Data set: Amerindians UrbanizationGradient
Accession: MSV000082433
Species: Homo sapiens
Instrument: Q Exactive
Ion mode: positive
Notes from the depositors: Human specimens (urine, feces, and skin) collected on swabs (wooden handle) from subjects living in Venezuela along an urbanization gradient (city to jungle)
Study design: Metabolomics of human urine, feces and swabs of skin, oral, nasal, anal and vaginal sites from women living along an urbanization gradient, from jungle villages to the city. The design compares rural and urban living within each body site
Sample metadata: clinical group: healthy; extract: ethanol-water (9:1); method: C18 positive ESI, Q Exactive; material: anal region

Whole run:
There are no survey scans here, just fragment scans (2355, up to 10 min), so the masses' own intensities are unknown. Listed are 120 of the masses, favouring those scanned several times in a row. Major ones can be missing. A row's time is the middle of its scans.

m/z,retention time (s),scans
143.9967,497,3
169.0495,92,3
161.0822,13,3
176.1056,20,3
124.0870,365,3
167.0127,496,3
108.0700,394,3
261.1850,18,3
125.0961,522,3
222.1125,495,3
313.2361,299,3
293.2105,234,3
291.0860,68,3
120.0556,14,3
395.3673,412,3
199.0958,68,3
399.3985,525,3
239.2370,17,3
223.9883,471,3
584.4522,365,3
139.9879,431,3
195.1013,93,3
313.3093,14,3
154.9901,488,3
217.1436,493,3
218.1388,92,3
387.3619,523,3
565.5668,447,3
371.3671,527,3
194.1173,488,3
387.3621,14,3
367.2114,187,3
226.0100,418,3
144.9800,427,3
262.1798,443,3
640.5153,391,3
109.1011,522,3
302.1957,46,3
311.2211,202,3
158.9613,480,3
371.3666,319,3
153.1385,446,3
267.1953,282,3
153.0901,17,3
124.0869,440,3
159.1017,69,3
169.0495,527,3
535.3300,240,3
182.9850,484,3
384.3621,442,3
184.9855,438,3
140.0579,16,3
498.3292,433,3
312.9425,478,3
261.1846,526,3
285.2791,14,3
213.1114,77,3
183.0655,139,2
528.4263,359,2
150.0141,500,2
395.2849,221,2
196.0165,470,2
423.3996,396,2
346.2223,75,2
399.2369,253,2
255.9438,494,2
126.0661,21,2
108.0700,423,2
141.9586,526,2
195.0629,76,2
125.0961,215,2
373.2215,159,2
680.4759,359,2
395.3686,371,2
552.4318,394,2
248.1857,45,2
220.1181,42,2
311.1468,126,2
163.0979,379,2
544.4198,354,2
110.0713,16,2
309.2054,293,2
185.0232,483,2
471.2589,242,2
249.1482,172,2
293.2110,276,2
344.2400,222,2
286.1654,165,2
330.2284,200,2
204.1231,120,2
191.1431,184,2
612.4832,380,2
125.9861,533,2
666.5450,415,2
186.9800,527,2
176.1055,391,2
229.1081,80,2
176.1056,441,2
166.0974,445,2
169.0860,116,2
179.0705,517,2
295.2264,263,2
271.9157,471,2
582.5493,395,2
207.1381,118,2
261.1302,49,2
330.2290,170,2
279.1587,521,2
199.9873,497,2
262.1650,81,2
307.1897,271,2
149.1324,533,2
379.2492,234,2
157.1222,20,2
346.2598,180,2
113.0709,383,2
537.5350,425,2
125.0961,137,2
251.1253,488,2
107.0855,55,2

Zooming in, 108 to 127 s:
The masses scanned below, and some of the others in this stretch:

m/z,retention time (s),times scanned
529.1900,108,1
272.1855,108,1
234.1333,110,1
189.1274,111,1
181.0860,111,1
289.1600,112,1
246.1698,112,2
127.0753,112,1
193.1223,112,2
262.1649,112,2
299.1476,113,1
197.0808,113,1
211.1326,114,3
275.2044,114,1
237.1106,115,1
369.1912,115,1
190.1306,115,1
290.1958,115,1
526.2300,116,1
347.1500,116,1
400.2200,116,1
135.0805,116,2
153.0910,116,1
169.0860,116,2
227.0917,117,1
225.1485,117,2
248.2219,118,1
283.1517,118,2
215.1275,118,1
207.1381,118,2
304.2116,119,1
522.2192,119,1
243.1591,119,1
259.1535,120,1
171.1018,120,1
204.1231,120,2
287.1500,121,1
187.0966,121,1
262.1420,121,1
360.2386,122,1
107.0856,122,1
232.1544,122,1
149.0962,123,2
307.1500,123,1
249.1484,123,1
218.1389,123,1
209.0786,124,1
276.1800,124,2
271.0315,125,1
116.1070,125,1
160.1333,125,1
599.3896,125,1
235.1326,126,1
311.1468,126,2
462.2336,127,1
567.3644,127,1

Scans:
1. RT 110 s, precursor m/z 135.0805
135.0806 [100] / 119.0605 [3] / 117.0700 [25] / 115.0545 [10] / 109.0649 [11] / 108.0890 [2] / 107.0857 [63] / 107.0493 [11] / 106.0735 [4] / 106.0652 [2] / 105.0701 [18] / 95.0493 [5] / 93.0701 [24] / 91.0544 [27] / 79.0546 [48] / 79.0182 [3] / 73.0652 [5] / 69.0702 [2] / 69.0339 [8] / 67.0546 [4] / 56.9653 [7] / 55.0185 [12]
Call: Composition C9H11O+; not identified further. Confidence 1.00.
Peak formulas, by exact mass:
117.0700 C9H9+ (H2O lost)
109.0649 C7H9O+ (C2H2 lost)
107.0857 C8H11+ (CO lost)
107.0493 C7H7O+ (C2H4 lost)
105.0701 C8H9+ (CH2O lost)
95.0493 C6H7O+ (C3H4 lost)
93.0701 C7H9+ (C2H2O lost)
91.0544 C7H7+ (C2H4O lost)
79.0546 C6H7+ (C3H4O lost)
79.0182 C5H3O+ (C4H8 lost)
69.0339 C4H5O+ (C5H6 lost)
67.0546 C5H7+ (C4H4O lost)
55.0185 C3H3O+ (C6H8 lost)

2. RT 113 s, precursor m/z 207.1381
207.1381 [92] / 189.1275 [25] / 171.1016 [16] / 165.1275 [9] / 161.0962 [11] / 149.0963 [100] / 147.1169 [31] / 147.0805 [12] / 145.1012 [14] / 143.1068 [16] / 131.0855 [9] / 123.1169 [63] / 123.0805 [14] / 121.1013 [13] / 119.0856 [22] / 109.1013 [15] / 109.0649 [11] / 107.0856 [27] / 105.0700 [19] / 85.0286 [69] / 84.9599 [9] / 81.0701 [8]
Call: Composition C13H19O2+; not identified further. Confidence 1.00.
Peak formulas, by exact mass:
207.1381 C13H19O2+ (precursor)
189.1275 C13H17O+ (H2O lost)
165.1275 C11H17O+ (C2H2O lost)
161.0962 C11H13O+ (C2H6O lost)
147.1169 C11H15+ (C2H4O2 lost)
147.0805 C10H11O+ (C3H8O lost)
145.1012 C11H13+ (C2H6O2 lost)
143.1068 C8H15O2+ (C5H4 lost)
131.0855 C10H11+ (C3H8O2 lost)
123.1169 C9H15+ (C4H4O2 lost)
119.0856 C9H11+ (C4H8O2 lost)
109.1013 C8H13+ (C5H6O2 lost)
109.0649 C7H9O+ (C6H10O lost)
107.0856 C8H11+ (C5H8O2 lost)
105.0700 C8H9+ (C5H10O2 lost)
85.0286 C4H5O2+ (C9H14 lost)
81.0701 C6H9+ (C7H10O2 lost)

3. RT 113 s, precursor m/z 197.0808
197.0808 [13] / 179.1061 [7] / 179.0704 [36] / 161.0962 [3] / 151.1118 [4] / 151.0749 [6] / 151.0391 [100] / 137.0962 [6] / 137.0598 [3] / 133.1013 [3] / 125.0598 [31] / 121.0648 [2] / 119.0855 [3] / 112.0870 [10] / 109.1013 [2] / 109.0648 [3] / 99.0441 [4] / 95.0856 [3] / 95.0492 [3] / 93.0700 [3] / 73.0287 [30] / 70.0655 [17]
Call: Formula only (level 4): ion C10H13O4+; adduct uncertain.
Peak formulas, by exact mass:
197.0808 C10H13O4+ (precursor)
179.0704 C10H11O3+ (H2O lost)
151.0749 C9H11O2+ (CH2O2 lost)
151.0391 C8H7O3+ (C2H6O lost)
125.0598 C7H9O2+ (C3H4O2 lost)
99.0441 C5H7O2+ (C5H6O2 lost)
73.0287 C3H5O2+ (C7H8O2 lost)

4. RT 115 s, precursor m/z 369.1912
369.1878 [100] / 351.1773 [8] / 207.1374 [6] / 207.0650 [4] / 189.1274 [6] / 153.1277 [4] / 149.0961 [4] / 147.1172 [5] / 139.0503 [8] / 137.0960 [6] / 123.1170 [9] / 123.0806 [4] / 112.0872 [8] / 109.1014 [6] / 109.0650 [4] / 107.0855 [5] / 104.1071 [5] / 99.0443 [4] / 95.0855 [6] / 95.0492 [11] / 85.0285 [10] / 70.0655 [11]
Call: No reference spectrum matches. Formula candidates: C20H25N4O3+, score 0.19. Precursor loses C6H10O5 to 207.1374, C6H12O6 to 189.1274. Fragments with one fitting formula: 153.1277 C10H17O+, 147.1172 C11H15+, 139.0503 C6H7N2O2+, 123.1170 C9H15+, 109.1014 C8H13+, 107.0855 C8H11+, 104.1071 C5H14NO+, 99.0443 C5H7O2+, 95.0855 C7H11+, 85.0285 C4H5O2+, 70.0655 C4H8N+. Possible markers: 104.1071 (choline), 70.0655 (proline immonium).

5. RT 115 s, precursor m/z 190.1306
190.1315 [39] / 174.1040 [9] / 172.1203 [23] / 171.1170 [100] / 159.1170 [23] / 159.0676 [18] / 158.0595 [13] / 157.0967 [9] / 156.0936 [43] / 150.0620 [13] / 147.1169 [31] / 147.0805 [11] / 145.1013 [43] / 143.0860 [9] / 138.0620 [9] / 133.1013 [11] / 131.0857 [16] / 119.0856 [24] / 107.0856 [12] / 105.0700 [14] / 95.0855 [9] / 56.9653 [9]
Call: Tentative composition C13H17O+. The selected precursor is its M+1 isotope peak. Confidence 0.90.

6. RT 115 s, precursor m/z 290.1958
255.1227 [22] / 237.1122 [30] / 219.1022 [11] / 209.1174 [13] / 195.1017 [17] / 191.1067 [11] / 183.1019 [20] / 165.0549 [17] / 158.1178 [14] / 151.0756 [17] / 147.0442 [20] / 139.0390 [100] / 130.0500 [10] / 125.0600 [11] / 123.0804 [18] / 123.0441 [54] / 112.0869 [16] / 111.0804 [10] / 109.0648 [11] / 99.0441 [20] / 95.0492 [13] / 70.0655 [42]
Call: Tentative composition C14H28NO5+. This scan alone may not settle the call. Confidence 0.75.
Peak formulas, by exact mass:
209.1174 C12H17O3+
195.1017 C11H15O3+
191.1067 C12H15O2+
158.1178 C8H16NO2+ (C6H12O3 lost)
151.0756 C9H11O2+
147.0442 C9H7O2+
139.0390 C7H7O3+
130.0500 C5H8NO3+ (C9H20O2 lost)
125.0600 C7H9O2+
123.0441 C7H7O2+
111.0804 C7H11O+ (C7H17NO4 lost)
109.0648 C7H9O+
99.0441 C5H7O2+ (C9H21NO3 lost)
95.0492 C6H7O+
70.0655 C4H8N+

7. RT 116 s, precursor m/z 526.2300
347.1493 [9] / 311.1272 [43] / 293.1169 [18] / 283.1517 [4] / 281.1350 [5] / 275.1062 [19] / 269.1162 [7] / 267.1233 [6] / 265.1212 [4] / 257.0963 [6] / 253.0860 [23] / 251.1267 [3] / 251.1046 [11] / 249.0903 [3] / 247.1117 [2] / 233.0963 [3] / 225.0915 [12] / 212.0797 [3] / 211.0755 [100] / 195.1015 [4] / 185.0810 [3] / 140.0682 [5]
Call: Likely formula C25H32O11 ([M+NH4]+, ion C25H36NO11+). Confidence 0.95. Class: Diarylheptanoids.
Peak formulas, by exact mass:
347.1493 C19H23O6+ (C6H13NO5 lost)
275.1062 C19H15O2+
269.1162 C17H17O3+
267.1233 C14H19O5+
257.0963 C19H13O+
253.0860 C16H13O3+
225.0915 C15H13O2+
211.0755 C14H11O2+
195.1015 C11H15O3+

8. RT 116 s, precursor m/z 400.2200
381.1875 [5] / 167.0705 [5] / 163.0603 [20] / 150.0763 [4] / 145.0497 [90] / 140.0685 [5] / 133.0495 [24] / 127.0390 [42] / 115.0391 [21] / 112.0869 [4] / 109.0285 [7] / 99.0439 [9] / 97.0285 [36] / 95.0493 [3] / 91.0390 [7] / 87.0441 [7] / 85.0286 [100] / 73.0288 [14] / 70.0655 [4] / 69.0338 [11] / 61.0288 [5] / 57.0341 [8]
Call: Likely formula C16H30O10 ([M+NH4]+, ion C16H34NO10+). Confidence 0.97.
Chance of each structure for C16H30O10 [M+NH4]+:
CC(C)CCOC1OC(COC2OCC(O)C(O)C2O)C(O)C(O)C1O 10%
CCCCCOC1OC(COC2OCC(O)C(O)C2O)C(O)C(O)C1O (in silico) 8%
other 82%
Peak formulas, by exact mass:
167.0705 C9H11O3+
163.0603 C6H11O5+
145.0497 C6H9O4+
133.0495 C5H9O4+
127.0390 C6H7O3+
115.0391 C5H7O3+
109.0285 C6H5O2+
99.0439 C5H7O2+
97.0285 C5H5O2+
91.0390 C3H7O3+
87.0441 C4H7O2+
85.0286 C4H5O2+
73.0288 C3H5O2+
69.0338 C4H5O+
61.0288 C2H5O2+
57.0341 C3H5O+

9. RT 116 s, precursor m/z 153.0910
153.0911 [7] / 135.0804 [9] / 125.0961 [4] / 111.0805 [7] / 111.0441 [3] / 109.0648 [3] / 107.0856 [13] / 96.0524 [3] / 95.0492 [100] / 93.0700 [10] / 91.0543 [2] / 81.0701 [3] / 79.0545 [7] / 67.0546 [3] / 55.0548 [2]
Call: Composition C9H13O2+; not identified further. Confidence 1.00.
Peak formulas, by exact mass:
153.0911 C9H13O2+ (precursor)
111.0805 C7H11O+ (C2H2O lost)
107.0856 C8H11+ (CH2O2 lost)
95.0492 C6H7O+ (C3H6O lost)
93.0700 C7H9+ (C2H4O2 lost)
79.0545 C6H7+ (C3H6O2 lost)

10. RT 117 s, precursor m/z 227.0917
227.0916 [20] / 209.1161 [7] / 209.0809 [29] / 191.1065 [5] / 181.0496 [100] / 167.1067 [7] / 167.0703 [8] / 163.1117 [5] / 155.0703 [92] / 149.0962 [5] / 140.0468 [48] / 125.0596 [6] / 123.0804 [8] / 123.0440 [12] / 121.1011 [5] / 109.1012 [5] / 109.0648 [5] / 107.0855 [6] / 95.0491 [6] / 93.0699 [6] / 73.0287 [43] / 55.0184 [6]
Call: Likely formula C11H14O5 ([M+H]+, ion C11H15O5+). Confidence 0.98. Class: Organooxygen compounds.
Chance of each structure for C11H14O5 [M+H]+:
COc1cc(C(=O)CCO)cc(OC)c1O 44%
COc1cc(C(=O)CCO)cc(CO)c1O 3%
other 53%
Peak formulas, by exact mass:
227.0916 C11H15O5+ (precursor)
209.0809 C11H13O4+ (H2O lost)
181.0496 C9H9O4+ (C2H6O lost)
167.0703 C9H11O3+ (C2H4O2 lost)
155.0703 C8H11O3+ (C3H4O2 lost)
140.0468 C7H8O3+•
125.0596 C7H9O2+ (C4H6O3 lost)
123.0440 C7H7O2+ (C4H8O3 lost)
109.1012 C8H13+ (C3H2O5 lost)
109.0648 C7H9O+ (C4H6O4 lost)
107.0855 C8H11+ (C3H4O5 lost)
95.0491 C6H7O+ (C5H8O4 lost)
93.0699 C7H9+ (C4H6O5 lost)
73.0287 C3H5O2+ (C8H10O3 lost)
55.0184 C3H3O+ (C8H12O4 lost)

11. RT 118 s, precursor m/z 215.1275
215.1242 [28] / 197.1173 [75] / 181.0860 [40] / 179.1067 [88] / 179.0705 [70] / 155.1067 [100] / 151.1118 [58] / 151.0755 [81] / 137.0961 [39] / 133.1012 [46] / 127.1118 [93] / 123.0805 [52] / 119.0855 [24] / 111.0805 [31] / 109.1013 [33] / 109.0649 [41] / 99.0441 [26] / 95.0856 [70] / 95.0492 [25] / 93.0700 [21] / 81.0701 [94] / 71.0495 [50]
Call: Composition C11H19O4+; not identified further. Confidence 1.00.
Peak formulas, by exact mass:
197.1173 C11H17O3+ (H2O lost)
181.0860 C10H13O3+
179.1067 C11H15O2+ (2 H2O lost)
155.1067 C9H15O2+ (C2H4O2 lost)
151.1118 C10H15O+ (CH2O2 + H2O lost)
151.0755 C9H11O2+
137.0961 C9H13O+ (C2H6O3 lost)
127.1118 C8H15O+ (C3H4O3 lost)
119.0855 C9H11+
111.0805 C7H11O+ (C4H8O3 lost)
109.1013 C8H13+ (C3H6O4 lost)
109.0649 C7H9O+ (C4H10O3 lost)
99.0441 C5H7O2+ (C6H12O2 lost)
95.0856 C7H11+ (C4H8O4 lost)
95.0492 C6H7O+ (C5H12O3 lost)
93.0700 C7H9+ (C4H10O4 lost)
81.0701 C6H9+ (C5H10O4 lost)
71.0495 C4H7O+ (C7H12O3 lost)

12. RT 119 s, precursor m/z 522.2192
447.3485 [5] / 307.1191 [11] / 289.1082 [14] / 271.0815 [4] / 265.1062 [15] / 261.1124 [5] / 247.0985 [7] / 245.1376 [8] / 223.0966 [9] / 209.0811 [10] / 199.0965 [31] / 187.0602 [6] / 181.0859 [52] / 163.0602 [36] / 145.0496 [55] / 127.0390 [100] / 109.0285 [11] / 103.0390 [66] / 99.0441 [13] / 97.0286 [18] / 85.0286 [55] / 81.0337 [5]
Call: Likely formula C22H32O13 ([M+NH4]+, ion C22H36NO13+). Confidence 0.99.
Peak formulas, by exact mass:
271.0815 C12H15O7+
265.1062 C14H17O5+
261.1124 C15H17O4+
245.1376 C12H21O5+
223.0966 C12H15O4+
209.0811 C11H13O4+
199.0965 C10H15O4+
187.0602 C8H11O5+
181.0859 C10H13O3+
163.0602 C6H11O5+
145.0496 C6H9O4+
127.0390 C6H7O3+
109.0285 C6H5O2+
103.0390 C4H7O3+
99.0441 C5H7O2+
97.0286 C5H5O2+
85.0286 C4H5O2+
81.0337 C5H5O+

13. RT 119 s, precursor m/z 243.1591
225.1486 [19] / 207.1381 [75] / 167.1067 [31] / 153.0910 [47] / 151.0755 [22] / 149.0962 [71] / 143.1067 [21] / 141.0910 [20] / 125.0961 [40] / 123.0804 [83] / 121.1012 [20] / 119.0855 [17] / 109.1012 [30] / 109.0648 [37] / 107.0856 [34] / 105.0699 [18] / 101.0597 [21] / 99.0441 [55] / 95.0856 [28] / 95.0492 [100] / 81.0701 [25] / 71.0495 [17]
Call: The ion is best explained as C13H23O4+.
Peak formulas, by exact mass:
225.1486 C13H21O3+ (H2O lost)
207.1381 C13H19O2+ (2 H2O lost)
167.1067 C10H15O2+ (C3H8O2 lost)
153.0910 C9H13O2+ (C4H10O2 lost)
143.1067 C8H15O2+ (C5H8O2 lost)
141.0910 C8H13O2+ (C5H10O2 lost)
119.0855 C9H11+
109.1012 C8H13+ (C5H10O4 lost)
109.0648 C7H9O+ (C6H14O3 lost)
107.0856 C8H11+ (C5H12O4 lost)
105.0699 C8H9+
101.0597 C5H9O2+ (C8H14O2 lost)
99.0441 C5H7O2+ (C8H16O2 lost)
95.0856 C7H11+ (C6H12O4 lost)
95.0492 C6H7O+ (C7H16O3 lost)
81.0701 C6H9+ (C7H14O4 lost)
71.0495 C4H7O+ (C9H16O3 lost)

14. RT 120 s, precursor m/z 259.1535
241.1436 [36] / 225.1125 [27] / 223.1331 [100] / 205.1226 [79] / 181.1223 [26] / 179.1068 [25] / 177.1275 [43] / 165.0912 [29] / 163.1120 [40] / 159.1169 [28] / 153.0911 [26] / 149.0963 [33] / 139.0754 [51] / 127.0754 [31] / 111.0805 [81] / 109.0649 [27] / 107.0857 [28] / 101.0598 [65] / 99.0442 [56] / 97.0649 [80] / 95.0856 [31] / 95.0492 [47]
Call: Composition C13H23O5+; not identified further. Confidence 0.99.
Peak formulas, by exact mass:
241.1436 C13H21O4+ (H2O lost)
225.1125 C12H17O4+
223.1331 C13H19O3+ (2 H2O lost)
205.1226 C13H17O2+ (3 H2O lost)
181.1223 C11H17O2+ (C2H6O3 lost)
179.1068 C11H15O2+
177.1275 C12H17O+
165.0912 C10H13O2+
163.1120 C11H15O+
159.1169 C12H15+
153.0911 C9H13O2+ (C4H10O3 lost)
139.0754 C8H11O2+ (C5H12O3 lost)
127.0754 C7H11O2+ (C6H12O3 lost)
111.0805 C7H11O+ (C6H12O4 lost)
109.0649 C7H9O+ (C6H14O4 lost)
107.0857 C8H11+ (C5H12O5 lost)
101.0598 C5H9O2+ (C8H14O3 lost)
99.0442 C5H7O2+ (C8H16O3 lost)
97.0649 C6H9O+ (C7H14O4 lost)
95.0856 C7H11+ (C6H12O5 lost)
95.0492 C6H7O+ (C7H16O4 lost)

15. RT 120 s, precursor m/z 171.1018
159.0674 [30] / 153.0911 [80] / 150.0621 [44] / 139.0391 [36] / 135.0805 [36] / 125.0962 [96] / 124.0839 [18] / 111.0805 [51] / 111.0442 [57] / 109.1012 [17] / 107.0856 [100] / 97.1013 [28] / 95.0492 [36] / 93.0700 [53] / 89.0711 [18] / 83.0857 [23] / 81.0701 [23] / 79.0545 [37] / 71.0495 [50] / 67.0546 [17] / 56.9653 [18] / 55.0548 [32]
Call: Composition C9H15O3+; not identified further. Confidence 1.00.
Peak formulas, by exact mass:
153.0911 C9H13O2+ (H2O lost)
111.0805 C7H11O+ (C2H4O2 lost)
111.0442 C6H7O2+ (C3H8O lost)
109.1012 C8H13+ (CH2O3 lost)
107.0856 C8H11+ (CH2O2 + H2O lost)
97.1013 C7H13+ (C2H2O3 lost)
95.0492 C6H7O+ (C3H8O2 lost)
93.0700 C7H9+ (C2H6O3 lost)
83.0857 C6H11+ (C3H4O3 lost)
81.0701 C6H9+ (C3H6O3 lost)
79.0545 C6H7+ (C3H8O3 lost)
71.0495 C4H7O+ (C5H8O2 lost)
67.0546 C5H7+ (C4H8O3 lost)
55.0548 C4H7+ (C5H8O3 lost)

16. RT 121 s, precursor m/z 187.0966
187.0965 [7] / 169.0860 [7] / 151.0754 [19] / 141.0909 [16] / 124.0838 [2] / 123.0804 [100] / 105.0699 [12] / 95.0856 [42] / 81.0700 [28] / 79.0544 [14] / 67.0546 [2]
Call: Composition C9H15O4+; not identified further. Confidence 1.00.
Peak formulas, by exact mass:
187.0965 C9H15O4+ (precursor)
169.0860 C9H13O3+ (H2O lost)
151.0754 C9H11O2+ (2 H2O lost)
141.0909 C8H13O2+ (CH2O2 lost)
105.0699 C8H9+
95.0856 C7H11+ (C2H4O4 lost)
81.0700 C6H9+ (C3H6O4 lost)
79.0544 C6H7+ (C3H8O4 lost)

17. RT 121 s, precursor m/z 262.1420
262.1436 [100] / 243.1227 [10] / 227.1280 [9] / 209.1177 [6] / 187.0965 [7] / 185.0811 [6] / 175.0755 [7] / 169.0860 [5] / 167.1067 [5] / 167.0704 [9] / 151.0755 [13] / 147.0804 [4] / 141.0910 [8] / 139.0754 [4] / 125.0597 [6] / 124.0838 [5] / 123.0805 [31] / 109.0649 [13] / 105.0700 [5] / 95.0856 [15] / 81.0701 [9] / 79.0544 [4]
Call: Tentative composition C15H20NO3+. Confidence 0.73.
Peak formulas, by exact mass:
262.1436 C15H20NO3+ (precursor)
209.1177 C12H17O3+ (C3H3N lost)
175.0755 C11H11O2+ (C4H9NO lost)
169.0860 C9H13O3+ (C6H7N lost)
167.1067 C10H15O2+ (C5H5NO lost)
167.0704 C9H11O3+ (C6H9N lost)
151.0755 C9H11O2+ (C6H9NO lost)
147.0804 C10H11O+ (C5H9NO2 lost)
141.0910 C8H13O2+ (C7H7NO lost)
139.0754 C8H11O2+ (C7H9NO lost)
125.0597 C7H9O2+ (C8H11NO lost)
109.0649 C7H9O+ (C8H11NO2 lost)
105.0700 C8H9+ (C7H11NO3 lost)
95.0856 C7H11+ (C8H9NO3 lost)
81.0701 C6H9+ (C9H11NO3 lost)
79.0544 C6H7+ (C9H13NO3 lost)

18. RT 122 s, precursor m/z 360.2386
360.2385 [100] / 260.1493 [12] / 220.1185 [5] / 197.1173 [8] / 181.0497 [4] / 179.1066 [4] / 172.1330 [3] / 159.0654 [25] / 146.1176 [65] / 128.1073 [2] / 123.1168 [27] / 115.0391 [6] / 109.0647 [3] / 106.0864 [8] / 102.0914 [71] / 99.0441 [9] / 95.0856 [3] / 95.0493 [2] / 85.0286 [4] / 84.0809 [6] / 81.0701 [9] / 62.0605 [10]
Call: Likely formula C18H33NO6 ([M+H]+, ion C18H34NO6+). Confidence 0.96.
Chance of each structure for C18H33NO6 [M+H]+:
COC(=O)CCC(=O)OC1CC(C)(C)N(OCC(C)(C)O)C(C)(C)C1 4%
CC(C)(O)CON1C(C)(C)CC(OC(=O)CCCC(=O)O)CC1(C)C 3%
CC1(C)CC(O)CC(C)(C)N1CCOCCOC(=O)CCCC(=O)O (in silico) 3%
other 90%
Peak formulas, by exact mass:
360.2385 C18H34NO6+ (precursor)
260.1493 C12H22NO5+ (C6H12O lost)
220.1185 C9H18NO5+ (C9H16O lost)
197.1173 C11H17O3+ (C7H17NO3 lost)
181.0497 C9H9O4+
179.1066 C11H15O2+
172.1330 C9H18NO2+ (C9H16O4 lost)
159.0654 C7H11O4+
146.1176 C7H16NO2+
123.1168 C9H15+
115.0391 C5H7O3+
106.0864 C4H12NO2+
102.0914 C5H12NO+
99.0441 C5H7O2+
95.0856 C7H11+
85.0286 C4H5O2+
84.0809 C5H10N+
81.0701 C6H9+
62.0605 C2H8NO+

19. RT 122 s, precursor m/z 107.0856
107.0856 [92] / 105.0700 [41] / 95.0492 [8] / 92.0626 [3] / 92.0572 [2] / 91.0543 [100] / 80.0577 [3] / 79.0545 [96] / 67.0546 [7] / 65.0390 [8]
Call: Composition C8H11+; not identified further. Confidence 1.00.
Peak formulas, by exact mass:
107.0856 C8H11+ (precursor)
91.0543 C7H7+ (CH4 lost)
79.0545 C6H7+ (C2H4 lost)
67.0546 C5H7+ (C3H4 lost)
65.0390 C5H5+ (C3H6 lost)

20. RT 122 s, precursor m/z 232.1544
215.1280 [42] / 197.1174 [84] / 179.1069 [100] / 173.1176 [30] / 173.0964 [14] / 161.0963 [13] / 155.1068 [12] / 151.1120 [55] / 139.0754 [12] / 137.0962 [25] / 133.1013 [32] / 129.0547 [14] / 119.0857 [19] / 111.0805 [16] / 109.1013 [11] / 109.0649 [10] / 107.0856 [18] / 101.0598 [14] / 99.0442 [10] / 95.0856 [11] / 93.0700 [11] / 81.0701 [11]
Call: Composition C11H22NO4+; not identified further. Confidence 1.00.
Peak formulas, by exact mass:
215.1280 C11H19O4+ (NH3 lost)
197.1174 C11H17O3+ (H2O + NH3 lost)
179.1069 C11H15O2+ (2 H2O + NH3 lost)
173.1176 C9H17O3+ (C2H5NO lost)
161.0963 C11H13O+
155.1068 C9H15O2+ (C2H7NO2 lost)
151.1120 C10H15O+
139.0754 C8H11O2+
137.0962 C9H13O+
129.0547 C6H9O3+ (C5H13NO lost)
119.0857 C9H11+
111.0805 C7H11O+ (C4H11NO3 lost)
109.1013 C8H13+ (C3H9NO4 lost)
109.0649 C7H9O+
107.0856 C8H11+
101.0598 C5H9O2+ (C6H13NO2 lost)
99.0442 C5H7O2+ (C6H15NO2 lost)
95.0856 C7H11+ (C4H11NO4 lost)
93.0700 C7H9+
81.0701 C6H9+ (C5H13NO4 lost)

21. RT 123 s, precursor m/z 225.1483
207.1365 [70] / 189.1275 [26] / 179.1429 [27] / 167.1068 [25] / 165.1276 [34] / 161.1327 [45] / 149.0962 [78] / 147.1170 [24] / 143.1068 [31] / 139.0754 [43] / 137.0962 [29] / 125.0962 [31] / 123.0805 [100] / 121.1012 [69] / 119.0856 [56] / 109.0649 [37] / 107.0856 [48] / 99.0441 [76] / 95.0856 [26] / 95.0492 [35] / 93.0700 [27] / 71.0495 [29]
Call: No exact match. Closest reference: 7-methylidene-10-oxo-4-propan-2-ylundec-5-enoic acid, C=C(C=CC(CCC(=O)O)C(C)C)CCC(C)=O ([M+H]+ 253.1798), shifted by -28.0313 (-C2H4). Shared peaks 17, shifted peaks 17. Ion C13H21O3+, neutral C13H20O3. The scaffold is a hypothesis.
Peak formulas, by exact mass:
189.1275 C13H17O+ (2 H2O lost)
167.1068 C10H15O2+ (C3H6O lost)
165.1276 C11H17O+ (C2H4O2 lost)
161.1327 C12H17+ (CH2O2 + H2O lost)
147.1170 C11H15+ (C2H6O3 lost)
137.0962 C9H13O+ (C4H8O2 lost)
119.0856 C9H11+ (C4H10O3 lost)
109.0649 C7H9O+ (C6H12O2 lost)
107.0856 C8H11+ (C5H10O3 lost)
99.0441 C5H7O2+ (C8H14O lost)
95.0856 C7H11+ (C6H10O3 lost)
95.0492 C6H7O+ (C7H14O2 lost)
93.0700 C7H9+ (C6H12O3 lost)

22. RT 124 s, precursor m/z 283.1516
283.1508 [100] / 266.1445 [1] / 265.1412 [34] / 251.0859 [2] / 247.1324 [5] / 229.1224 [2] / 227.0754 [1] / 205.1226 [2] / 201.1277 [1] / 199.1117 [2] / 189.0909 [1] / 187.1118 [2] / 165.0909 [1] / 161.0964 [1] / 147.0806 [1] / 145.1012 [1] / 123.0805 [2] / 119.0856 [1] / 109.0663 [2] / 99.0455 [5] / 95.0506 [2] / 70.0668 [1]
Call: Tentative composition C13H24NaO5+. This scan alone may not settle the call. Confidence 0.84.
Peak formulas, by exact mass:
283.1508 C13H24NaO5+ (precursor)
265.1412 C13H22NaO4+ (H2O lost)
205.1226 C13H17O2+
187.1118 C13H15O+
165.0909 C10H13O2+
145.1012 C11H13+

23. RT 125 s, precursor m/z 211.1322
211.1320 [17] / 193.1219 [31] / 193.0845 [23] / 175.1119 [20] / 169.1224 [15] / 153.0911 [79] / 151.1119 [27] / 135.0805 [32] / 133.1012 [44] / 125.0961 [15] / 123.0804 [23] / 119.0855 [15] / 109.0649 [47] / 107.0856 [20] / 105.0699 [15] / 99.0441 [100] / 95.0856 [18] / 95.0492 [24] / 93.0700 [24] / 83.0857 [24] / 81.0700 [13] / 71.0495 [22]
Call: Composition C12H19O3+; not identified further. Confidence 1.00.
Peak formulas, by exact mass:
211.1320 C12H19O3+ (precursor)
193.1219 C12H17O2+ (H2O lost)
175.1119 C12H15O+ (2 H2O lost)
169.1224 C10H17O2+ (C2H2O lost)
153.0911 C9H13O2+ (C3H6O lost)
151.1119 C10H15O+ (C2H4O2 lost)
119.0855 C9H11+ (C3H8O3 lost)
109.0649 C7H9O+ (C5H10O2 lost)
107.0856 C8H11+ (C4H8O3 lost)
105.0699 C8H9+ (C4H10O3 lost)
99.0441 C5H7O2+ (C7H12O lost)
95.0856 C7H11+ (C5H8O3 lost)
95.0492 C6H7O+ (C6H12O2 lost)
93.0700 C7H9+ (C5H10O3 lost)
83.0857 C6H11+ (C6H8O3 lost)
81.0700 C6H9+ (C6H10O3 lost)
71.0495 C4H7O+ (C8H12O2 lost)

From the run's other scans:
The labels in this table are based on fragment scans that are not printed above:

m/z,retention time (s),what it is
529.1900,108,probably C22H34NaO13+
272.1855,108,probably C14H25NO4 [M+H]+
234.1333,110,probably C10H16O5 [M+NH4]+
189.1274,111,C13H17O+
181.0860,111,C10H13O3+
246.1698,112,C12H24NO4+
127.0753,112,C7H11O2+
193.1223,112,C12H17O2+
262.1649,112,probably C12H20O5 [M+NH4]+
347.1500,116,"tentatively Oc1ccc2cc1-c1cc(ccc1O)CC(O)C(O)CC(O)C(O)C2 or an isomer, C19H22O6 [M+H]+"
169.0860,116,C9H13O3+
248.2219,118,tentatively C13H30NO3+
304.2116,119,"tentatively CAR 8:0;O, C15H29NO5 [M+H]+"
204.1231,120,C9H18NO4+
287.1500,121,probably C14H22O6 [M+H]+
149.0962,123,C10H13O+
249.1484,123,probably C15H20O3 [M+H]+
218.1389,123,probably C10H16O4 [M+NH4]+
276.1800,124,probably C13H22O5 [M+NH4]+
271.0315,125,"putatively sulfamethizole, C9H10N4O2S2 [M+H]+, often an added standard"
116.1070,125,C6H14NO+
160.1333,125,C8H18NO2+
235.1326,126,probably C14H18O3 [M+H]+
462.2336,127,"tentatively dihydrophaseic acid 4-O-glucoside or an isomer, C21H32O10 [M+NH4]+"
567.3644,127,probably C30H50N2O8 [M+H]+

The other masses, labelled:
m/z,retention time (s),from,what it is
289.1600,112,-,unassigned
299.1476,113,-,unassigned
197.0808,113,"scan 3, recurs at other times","C10H13O4+ (perhaps background, or a peak's tail)"
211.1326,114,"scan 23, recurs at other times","C12H19O3+ (perhaps background, or a peak's tail)"
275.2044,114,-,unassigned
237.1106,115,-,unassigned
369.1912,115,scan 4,unassigned
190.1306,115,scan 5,perhaps an isotope peak of C13H17O+
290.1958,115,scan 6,tentatively C14H28NO5+
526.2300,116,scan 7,probably C25H32O11 [M+NH4]+
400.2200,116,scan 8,probably C16H30O10 [M+NH4]+
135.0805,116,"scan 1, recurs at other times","C9H11O+ (perhaps background, or a peak's tail)"
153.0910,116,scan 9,C9H13O2+
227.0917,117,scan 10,probably C11H14O5 [M+H]+
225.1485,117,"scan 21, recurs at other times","probably C13H20O3 [M+H]+ (perhaps background, or a peak's tail)"
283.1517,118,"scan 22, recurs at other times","tentatively C13H24NaO5+ (perhaps background, or a peak's tail)"
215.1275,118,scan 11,C11H19O4+
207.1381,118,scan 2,C13H19O2+
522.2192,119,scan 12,probably C22H32O13 [M+NH4]+
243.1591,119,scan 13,C13H23O4+
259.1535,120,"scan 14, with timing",probably [M+H]+ of the molecule that gives 276.1800 (C13H22O5)
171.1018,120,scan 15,C9H15O3+
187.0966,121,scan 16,C9H15O4+
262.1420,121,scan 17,tentatively C15H20NO3+
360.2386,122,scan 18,probably C18H33NO6 [M+H]+
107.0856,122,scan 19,C8H11+
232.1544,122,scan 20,C11H22NO4+
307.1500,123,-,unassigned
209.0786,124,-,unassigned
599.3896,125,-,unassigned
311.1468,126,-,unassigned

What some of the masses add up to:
- At 124 s, 2 masses probably come from one molecule, C13H22O5: 276.1800 [M+NH4]+ and 259.1535 [M+H]+.